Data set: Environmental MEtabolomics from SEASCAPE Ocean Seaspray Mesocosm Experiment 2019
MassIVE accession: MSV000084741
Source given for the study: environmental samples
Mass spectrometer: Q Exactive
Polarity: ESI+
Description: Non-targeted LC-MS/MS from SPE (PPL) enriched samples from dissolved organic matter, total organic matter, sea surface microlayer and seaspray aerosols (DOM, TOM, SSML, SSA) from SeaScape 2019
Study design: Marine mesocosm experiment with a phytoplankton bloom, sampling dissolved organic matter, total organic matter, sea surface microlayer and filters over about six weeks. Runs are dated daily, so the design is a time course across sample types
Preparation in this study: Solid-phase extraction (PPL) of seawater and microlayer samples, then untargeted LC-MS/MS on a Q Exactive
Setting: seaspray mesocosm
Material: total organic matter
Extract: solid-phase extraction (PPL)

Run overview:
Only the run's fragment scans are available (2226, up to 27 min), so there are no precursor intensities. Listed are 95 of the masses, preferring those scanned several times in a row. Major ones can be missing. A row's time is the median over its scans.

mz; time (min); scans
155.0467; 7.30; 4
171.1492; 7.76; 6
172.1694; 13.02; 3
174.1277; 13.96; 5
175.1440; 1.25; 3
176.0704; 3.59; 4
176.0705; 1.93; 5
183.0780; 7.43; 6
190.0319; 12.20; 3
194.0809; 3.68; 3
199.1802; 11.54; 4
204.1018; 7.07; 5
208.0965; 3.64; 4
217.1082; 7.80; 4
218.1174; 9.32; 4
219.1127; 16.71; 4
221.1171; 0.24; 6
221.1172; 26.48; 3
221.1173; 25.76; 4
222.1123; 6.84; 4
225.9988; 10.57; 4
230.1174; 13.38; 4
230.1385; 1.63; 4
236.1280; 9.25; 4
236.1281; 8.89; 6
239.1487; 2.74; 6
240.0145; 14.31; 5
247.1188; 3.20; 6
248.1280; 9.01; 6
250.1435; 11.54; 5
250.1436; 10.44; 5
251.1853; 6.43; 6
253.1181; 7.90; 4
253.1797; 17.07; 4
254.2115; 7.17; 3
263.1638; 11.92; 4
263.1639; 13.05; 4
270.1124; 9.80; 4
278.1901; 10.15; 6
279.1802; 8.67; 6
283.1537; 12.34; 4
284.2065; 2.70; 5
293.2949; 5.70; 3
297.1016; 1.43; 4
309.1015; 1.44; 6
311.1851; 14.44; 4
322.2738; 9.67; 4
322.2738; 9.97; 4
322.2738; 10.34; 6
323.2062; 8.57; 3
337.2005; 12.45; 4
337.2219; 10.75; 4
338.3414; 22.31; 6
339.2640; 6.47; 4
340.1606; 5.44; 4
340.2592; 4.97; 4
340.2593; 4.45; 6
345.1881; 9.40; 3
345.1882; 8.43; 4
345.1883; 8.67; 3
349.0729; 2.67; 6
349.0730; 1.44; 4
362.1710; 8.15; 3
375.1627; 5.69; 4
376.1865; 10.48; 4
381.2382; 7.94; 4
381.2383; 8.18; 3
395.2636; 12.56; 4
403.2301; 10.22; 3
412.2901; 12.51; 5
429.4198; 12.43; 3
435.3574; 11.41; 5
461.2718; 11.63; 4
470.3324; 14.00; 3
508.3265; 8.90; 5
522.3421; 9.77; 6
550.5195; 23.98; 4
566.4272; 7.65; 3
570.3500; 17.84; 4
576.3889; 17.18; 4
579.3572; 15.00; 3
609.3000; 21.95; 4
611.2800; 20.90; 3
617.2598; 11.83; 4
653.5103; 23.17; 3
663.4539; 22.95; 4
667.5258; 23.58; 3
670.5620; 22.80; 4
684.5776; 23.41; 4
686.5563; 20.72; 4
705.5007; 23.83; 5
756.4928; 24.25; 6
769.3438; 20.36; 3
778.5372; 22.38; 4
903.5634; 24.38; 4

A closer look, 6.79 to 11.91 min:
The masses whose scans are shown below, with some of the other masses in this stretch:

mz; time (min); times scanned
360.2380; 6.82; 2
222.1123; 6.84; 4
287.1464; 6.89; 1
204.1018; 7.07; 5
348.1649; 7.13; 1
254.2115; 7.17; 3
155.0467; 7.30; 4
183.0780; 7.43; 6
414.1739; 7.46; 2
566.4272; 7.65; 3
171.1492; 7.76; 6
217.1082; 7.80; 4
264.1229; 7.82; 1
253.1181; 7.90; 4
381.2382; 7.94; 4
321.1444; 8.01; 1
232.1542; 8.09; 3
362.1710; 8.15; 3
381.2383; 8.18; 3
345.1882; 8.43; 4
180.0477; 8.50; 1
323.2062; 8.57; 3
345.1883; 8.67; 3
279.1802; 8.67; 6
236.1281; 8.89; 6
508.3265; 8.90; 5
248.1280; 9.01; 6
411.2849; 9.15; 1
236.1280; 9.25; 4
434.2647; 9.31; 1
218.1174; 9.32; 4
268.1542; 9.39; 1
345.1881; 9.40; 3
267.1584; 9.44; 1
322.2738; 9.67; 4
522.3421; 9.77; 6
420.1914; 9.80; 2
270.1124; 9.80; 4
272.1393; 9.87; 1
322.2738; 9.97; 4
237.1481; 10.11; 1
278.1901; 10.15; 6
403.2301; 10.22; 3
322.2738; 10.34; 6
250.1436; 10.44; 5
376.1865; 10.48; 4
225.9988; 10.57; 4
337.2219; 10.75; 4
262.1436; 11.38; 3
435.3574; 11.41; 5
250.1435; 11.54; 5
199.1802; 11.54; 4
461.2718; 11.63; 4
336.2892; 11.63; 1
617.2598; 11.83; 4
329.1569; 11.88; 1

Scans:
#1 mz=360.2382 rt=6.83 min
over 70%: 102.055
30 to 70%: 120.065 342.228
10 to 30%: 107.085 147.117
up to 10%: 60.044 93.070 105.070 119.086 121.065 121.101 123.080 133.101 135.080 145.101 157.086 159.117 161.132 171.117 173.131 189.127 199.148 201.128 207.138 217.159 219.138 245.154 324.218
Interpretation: C18H34NO6+; most likely C18H33NO6 as [M+H]+. No structure assigned.
Peak formulas, by exact mass: 60.044 C2H6NO+; 93.070 C7H9+; 102.055 C4H8NO2+; 105.070 C8H9+; 107.085 C8H11+; 119.086 C9H11+; 120.065 C4H10NO3+; 121.065 C8H9O+; 121.101 C9H13+; 123.080 C8H11O+; 133.101 C10H13+; 135.080 C9H11O+; 145.101 C11H13+; 147.117 C11H15+; 157.086 C8H13O3+; 159.117 C12H15+; 161.132 C12H17+; 171.117 C13H15+; 189.127 C13H17O+; 199.148 C15H19+; 217.159 C15H21O+; 342.228 C18H32NO5+ (loss of H2O)

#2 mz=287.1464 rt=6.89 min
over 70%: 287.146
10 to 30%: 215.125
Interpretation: C12H24NaO6+; most likely C12H24O6 as [M+Na]+. No structure assigned.
Structure candidates for C12H24O6 [M+Na]+, most likely first: 3-[2-[2-(2-propoxyethoxy)ethoxy]ethoxy]propanoic acid, CCCOCCOCCOCCOCCC(=O)O (44%); not listed (56%)
Peak formulas, by exact mass: 215.125 C9H20NaO4+ (loss of C3H4O2); 287.146 precursor

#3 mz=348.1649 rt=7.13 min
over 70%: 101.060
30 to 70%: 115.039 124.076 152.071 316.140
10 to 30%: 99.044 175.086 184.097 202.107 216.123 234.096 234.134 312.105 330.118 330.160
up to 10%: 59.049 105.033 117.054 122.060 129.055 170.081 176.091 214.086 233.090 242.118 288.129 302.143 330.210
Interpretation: C15H26NO8+; most likely C15H25NO8 as [M+H]+. No structure assigned.
Peak formulas, by exact mass: 59.049 C3H7O+; 99.044 C5H7O2+; 101.060 C5H9O2+; 105.033 C7H5O+; 115.039 C5H7O3+; 117.054 C5H9O3+; 122.060 C7H8NO+; 124.076 C7H10NO+; 129.055 C6H9O3+; 152.071 C8H10NO2+; 170.081 C8H12NO3+; 176.091 C7H14NO4+; 184.097 C9H14NO3+; 202.107 C9H16NO4+; 214.086 C13H12NO2+; 216.123 C10H18NO4+; 234.096 C9H16NO6+; 234.134 C10H20NO5+; 316.140 C14H22NO7+ (loss of CH4O)

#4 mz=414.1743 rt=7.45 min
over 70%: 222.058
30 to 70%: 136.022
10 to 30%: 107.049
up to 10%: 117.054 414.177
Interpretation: Tentative formulas, best first: C23H28NO4S+ 0.15. Small ions: 107.049 C7H7O+.

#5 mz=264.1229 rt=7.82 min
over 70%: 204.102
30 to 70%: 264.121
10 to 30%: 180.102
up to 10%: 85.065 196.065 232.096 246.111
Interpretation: The ion is C14H18NO4+.
Peak formulas, by exact mass: 85.065 C5H9O+; 180.102 C10H14NO2+ (loss of C4H4O2); 204.102 C12H14NO2+ (loss of C2H4O2); 232.096 C13H14NO3+ (loss of CH4O); 264.121 precursor

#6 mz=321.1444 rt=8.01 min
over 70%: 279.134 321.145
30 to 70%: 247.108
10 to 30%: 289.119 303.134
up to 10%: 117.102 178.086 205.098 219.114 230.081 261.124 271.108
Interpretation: C16H21N2O5+; most likely C16H20N2O5 as [M+H]+. No structure assigned.
Peak formulas, by exact mass: 117.102 C5H13N2O+; 178.086 C10H12NO2+; 205.098 C11H13N2O2+; 230.081 C13H12NO3+ (loss of C3H9NO2); 247.108 C13H15N2O3+ (loss of C3H6O2); 261.124 C14H17N2O3+ (loss of C2H4O2); 271.108 C15H15N2O3+; 279.134 C14H19N2O4+ (loss of C2H2O); 289.119 C15H17N2O4+ (loss of CH4O); 303.134 C16H19N2O4+ (loss of H2O); 321.145 precursor

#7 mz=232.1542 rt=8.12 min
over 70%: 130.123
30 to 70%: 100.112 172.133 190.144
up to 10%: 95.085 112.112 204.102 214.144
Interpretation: The ion is C11H22NO4+.
Peak formulas, by exact mass: 95.085 C7H11+; 100.112 C6H14N+; 112.112 C7H14N+; 130.123 C7H16NO+; 172.133 C9H18NO2+ (loss of C2H4O2); 190.144 C9H20NO3+ (loss of C2H2O); 214.144 C11H20NO3+ (loss of H2O)

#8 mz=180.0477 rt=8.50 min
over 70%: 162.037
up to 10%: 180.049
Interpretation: The ion is C9H10NOS+.
Structure candidates for C9H9NOS [M+H]+, most likely first: 1-(1,3-benzothiazol-2-yl)ethanol, CC(O)c1nc2ccccc2s1 (13%); 2-oxo-N-phenylpropanethioamide, CC(=O)C(=S)Nc1ccccc1 (3%); not listed (84%)
Peak formulas, by exact mass: 162.037 C9H8NS+ (loss of H2O); 180.049 precursor

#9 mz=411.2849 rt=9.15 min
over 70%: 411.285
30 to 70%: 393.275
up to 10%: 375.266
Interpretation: C22H39N2O5+; most likely C22H38N2O5 as [M+H]+. No structure assigned.
Peak formulas, by exact mass: 393.275 C22H37N2O4+ (loss of H2O); 411.285 precursor

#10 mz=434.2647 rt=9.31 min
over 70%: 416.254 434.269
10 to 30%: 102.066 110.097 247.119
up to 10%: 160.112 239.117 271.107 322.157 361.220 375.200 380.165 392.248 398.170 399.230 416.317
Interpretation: Tentative formulas, best first: C23H36N3O5+ 0.78. The first would be C23H35N3O5 as [M+H]+. If C23H36N3O5+: fragments: 416.254 C23H34N3O4+, 160.112 C11H14N+, 110.097 C7H12N+, 102.066 C3H8N3O+. Mass differences fit H2O to 416.254.

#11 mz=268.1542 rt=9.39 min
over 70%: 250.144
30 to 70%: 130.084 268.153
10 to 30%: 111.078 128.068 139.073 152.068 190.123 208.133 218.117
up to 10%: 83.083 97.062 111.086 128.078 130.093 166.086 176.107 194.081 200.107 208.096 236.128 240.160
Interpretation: Best ion formula, uncertain: C14H22NO4+. A better scan would help confirm this.
Peak formulas, by exact mass: 166.086 C9H12NO2+; 176.107 C11H14NO+ (loss of C3H8O3); 190.123 C12H16NO+ (loss of C2H6O3); 194.081 C10H12NO3+ (loss of C4H10O); 200.107 C13H14NO+; 208.133 C12H18NO2+ (loss of C2H4O2); 218.117 C13H16NO2+; 236.128 C13H18NO3+ (loss of CH4O); 250.144 C14H20NO3+ (loss of H2O); 268.153 precursor

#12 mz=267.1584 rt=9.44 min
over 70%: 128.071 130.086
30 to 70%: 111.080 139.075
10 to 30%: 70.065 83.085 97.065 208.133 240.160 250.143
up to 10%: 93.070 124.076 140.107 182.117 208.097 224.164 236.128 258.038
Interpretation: Small ions: 139.075 C8H11O2+, 130.086 C6H12NO2+, 111.080 C7H11O+, 97.065 C6H9O+, 93.070 C7H9+, 83.085 C6H11+, 70.065 C4H8N+. Often a marker: 70.065 (proline immonium); isomers are possible.

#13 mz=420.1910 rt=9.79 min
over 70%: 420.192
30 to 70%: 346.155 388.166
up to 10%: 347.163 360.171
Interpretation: C24H26N3O4+; most likely C24H25N3O4 as [M+H]+. No structure assigned.
Peak formulas, by exact mass: 346.155 C21H20N3O2+ (loss of C3H6O2); 347.163 C23H23O3+ (loss of CH3N3O); 360.171 C22H22N3O2+ (loss of C2H4O2); 388.166 C23H22N3O3+ (loss of CH4O); 420.192 precursor

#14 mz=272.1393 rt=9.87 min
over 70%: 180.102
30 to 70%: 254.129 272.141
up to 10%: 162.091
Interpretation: Level 4: C15H17N3O2 | [M+H]+.
Peak formulas, by exact mass: 162.091 C10H12NO+; 180.102 C10H14NO2+ (loss of C5H4N2); 254.129 C15H16N3O+ (loss of H2O); 272.141 precursor

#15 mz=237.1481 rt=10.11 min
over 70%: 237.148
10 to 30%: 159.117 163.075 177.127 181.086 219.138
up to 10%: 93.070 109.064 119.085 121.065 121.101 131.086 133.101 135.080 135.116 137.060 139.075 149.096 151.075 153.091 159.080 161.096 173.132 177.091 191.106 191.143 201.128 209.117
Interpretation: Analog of Zerumbone epoxide (CC1=CCCC2(C)OC2CC(C)(C)C=CC1=O); mass difference +1.9793, +O -CH2. (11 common, 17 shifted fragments) That gives C14H20O3 ([M+H]+). The scaffold is a hypothesis.
Peak formulas, by exact mass: 109.064 C7H9O+; 119.085 C9H11+; 121.065 C8H9O+; 121.101 C9H13+; 131.086 C10H11+; 133.101 C10H13+; 135.080 C9H11O+; 135.116 C10H15+; 137.060 C8H9O2+; 139.075 C8H11O2+ (loss of C6H10O); 149.096 C10H13O+ (loss of C4H8O2); 151.075 C9H11O2+ (loss of C5H10O); 153.091 C9H13O2+ (loss of C5H8O); 159.080 C11H11O+; 159.117 C12H15+ (loss of C2H6O3); 161.096 C11H13O+ (loss of C3H8O2); 163.075 C10H11O2+ (loss of C4H10O); 173.132 C13H17+ (loss of CH2O2 + H2O); 177.091 C11H13O2+ (loss of C3H8O); 177.127 C12H17O+ (loss of C2H4O2); 181.086 C10H13O3+ (loss of C4H8); 191.106 C12H15O2+ (loss of C2H6O); 191.143 C13H19O+ (loss of CH2O2); 201.128 C14H17O+ (loss of 2 H2O); 209.117 C12H17O3+ (loss of C2H4); 219.138 C14H19O2+ (loss of H2O); 237.148 precursor

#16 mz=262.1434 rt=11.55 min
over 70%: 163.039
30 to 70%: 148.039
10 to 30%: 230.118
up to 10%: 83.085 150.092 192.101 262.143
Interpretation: The ion is C15H20NO3+.
Peak formulas, by exact mass: 83.085 C6H11+; 148.039 C8H6NO2+; 150.092 C9H12NO+; 163.039 C9H7O3+ (loss of C6H13N); 192.101 C11H14NO2+ (loss of C4H6O); 230.118 C14H16NO2+ (loss of CH4O); 262.143 precursor

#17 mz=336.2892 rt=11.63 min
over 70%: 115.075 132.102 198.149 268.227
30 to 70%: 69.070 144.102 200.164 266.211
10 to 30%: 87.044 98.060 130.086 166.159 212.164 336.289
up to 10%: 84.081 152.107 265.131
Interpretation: C21H38NO2+; most likely C21H37NO2 as [M+H]+. No structure assigned.
Peak formulas, by exact mass: 69.070 C5H9+; 84.081 C5H10N+; 87.044 C4H7O2+; 98.060 C5H8NO+; 115.075 C6H11O2+; 130.086 C6H12NO2+; 132.102 C6H14NO2+; 144.102 C7H14NO2+; 152.107 C9H14NO+; 166.159 C11H20N+; 198.149 C11H20NO2+; 200.164 C11H22NO2+; 212.164 C12H22NO2+; 266.211 C16H28NO2+ (loss of C5H10); 268.227 C16H30NO2+ (loss of C5H8); 336.289 precursor

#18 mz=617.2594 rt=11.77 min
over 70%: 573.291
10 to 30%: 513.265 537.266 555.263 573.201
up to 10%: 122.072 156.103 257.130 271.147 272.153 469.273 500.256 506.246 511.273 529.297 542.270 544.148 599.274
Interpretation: The ion is C33H37N4O8+. A better scan would help confirm this. Some main peaks are unassigned, so the spectrum may be mixed.

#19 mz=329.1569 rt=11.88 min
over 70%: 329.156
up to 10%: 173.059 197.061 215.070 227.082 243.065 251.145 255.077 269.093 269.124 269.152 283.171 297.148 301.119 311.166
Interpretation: Best ion formula, uncertain: C14H26NaO7+. The call may need more than this one scan.

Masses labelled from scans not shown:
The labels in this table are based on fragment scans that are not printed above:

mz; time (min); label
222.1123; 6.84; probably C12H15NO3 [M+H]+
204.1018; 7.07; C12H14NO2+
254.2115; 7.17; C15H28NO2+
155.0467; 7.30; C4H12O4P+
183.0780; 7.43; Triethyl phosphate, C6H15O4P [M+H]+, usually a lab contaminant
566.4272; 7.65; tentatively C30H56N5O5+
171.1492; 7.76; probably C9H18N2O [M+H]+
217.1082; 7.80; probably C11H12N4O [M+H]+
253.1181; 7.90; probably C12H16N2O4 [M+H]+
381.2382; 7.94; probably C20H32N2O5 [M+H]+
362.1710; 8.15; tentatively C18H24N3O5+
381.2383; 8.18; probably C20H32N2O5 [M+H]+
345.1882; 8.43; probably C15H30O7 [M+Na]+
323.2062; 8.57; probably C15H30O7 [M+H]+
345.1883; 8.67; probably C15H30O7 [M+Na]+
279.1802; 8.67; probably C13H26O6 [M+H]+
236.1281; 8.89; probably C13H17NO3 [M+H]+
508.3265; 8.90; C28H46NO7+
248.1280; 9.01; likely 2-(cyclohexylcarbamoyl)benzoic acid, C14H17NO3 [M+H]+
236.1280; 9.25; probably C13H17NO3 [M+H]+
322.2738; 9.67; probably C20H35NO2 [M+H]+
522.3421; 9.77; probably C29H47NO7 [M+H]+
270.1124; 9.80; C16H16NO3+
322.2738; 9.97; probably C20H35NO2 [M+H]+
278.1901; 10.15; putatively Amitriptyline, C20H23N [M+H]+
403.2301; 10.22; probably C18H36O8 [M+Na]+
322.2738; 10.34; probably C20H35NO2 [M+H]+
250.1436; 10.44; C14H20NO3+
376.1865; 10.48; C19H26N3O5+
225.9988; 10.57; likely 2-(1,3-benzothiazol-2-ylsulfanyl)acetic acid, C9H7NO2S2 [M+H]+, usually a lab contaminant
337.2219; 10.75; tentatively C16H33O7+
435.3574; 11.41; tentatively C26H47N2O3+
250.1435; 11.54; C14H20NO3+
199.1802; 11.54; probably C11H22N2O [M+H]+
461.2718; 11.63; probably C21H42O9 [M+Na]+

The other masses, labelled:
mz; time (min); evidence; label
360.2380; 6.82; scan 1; probably C18H33NO6 [M+H]+
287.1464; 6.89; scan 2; probably C12H24O6 [M+Na]+
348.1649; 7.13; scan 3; probably C15H25NO8 [M+H]+
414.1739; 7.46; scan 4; unassigned
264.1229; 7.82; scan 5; C14H18NO4+
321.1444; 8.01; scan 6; probably C16H20N2O5 [M+H]+
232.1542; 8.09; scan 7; C11H22NO4+
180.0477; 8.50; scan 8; C9H10NOS+
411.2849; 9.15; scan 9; probably C22H38N2O5 [M+H]+
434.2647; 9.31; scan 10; unassigned
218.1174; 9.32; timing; probably [M+H-H2O]+ of the molecule that gives 236.1280 (C13H17NO3)
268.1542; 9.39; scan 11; tentatively C14H22NO4+
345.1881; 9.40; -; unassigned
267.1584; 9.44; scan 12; unassigned
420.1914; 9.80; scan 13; probably C24H25N3O4 [M+H]+
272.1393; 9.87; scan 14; probably C15H17N3O2 [M+H]+
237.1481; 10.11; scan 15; probably C14H20O3 [M+H]+
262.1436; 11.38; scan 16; C15H20NO3+
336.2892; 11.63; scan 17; probably C21H37NO2 [M+H]+
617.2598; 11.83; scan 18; probably C33H37N4O8+ (the spectrum may be mixed)
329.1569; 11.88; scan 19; tentatively C14H26NaO7+

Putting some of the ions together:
- At 9.25 min, 2 masses probably come from one molecule, C13H17NO3: 236.1280 [M+H]+ and 218.1174 [M+H-H2O]+.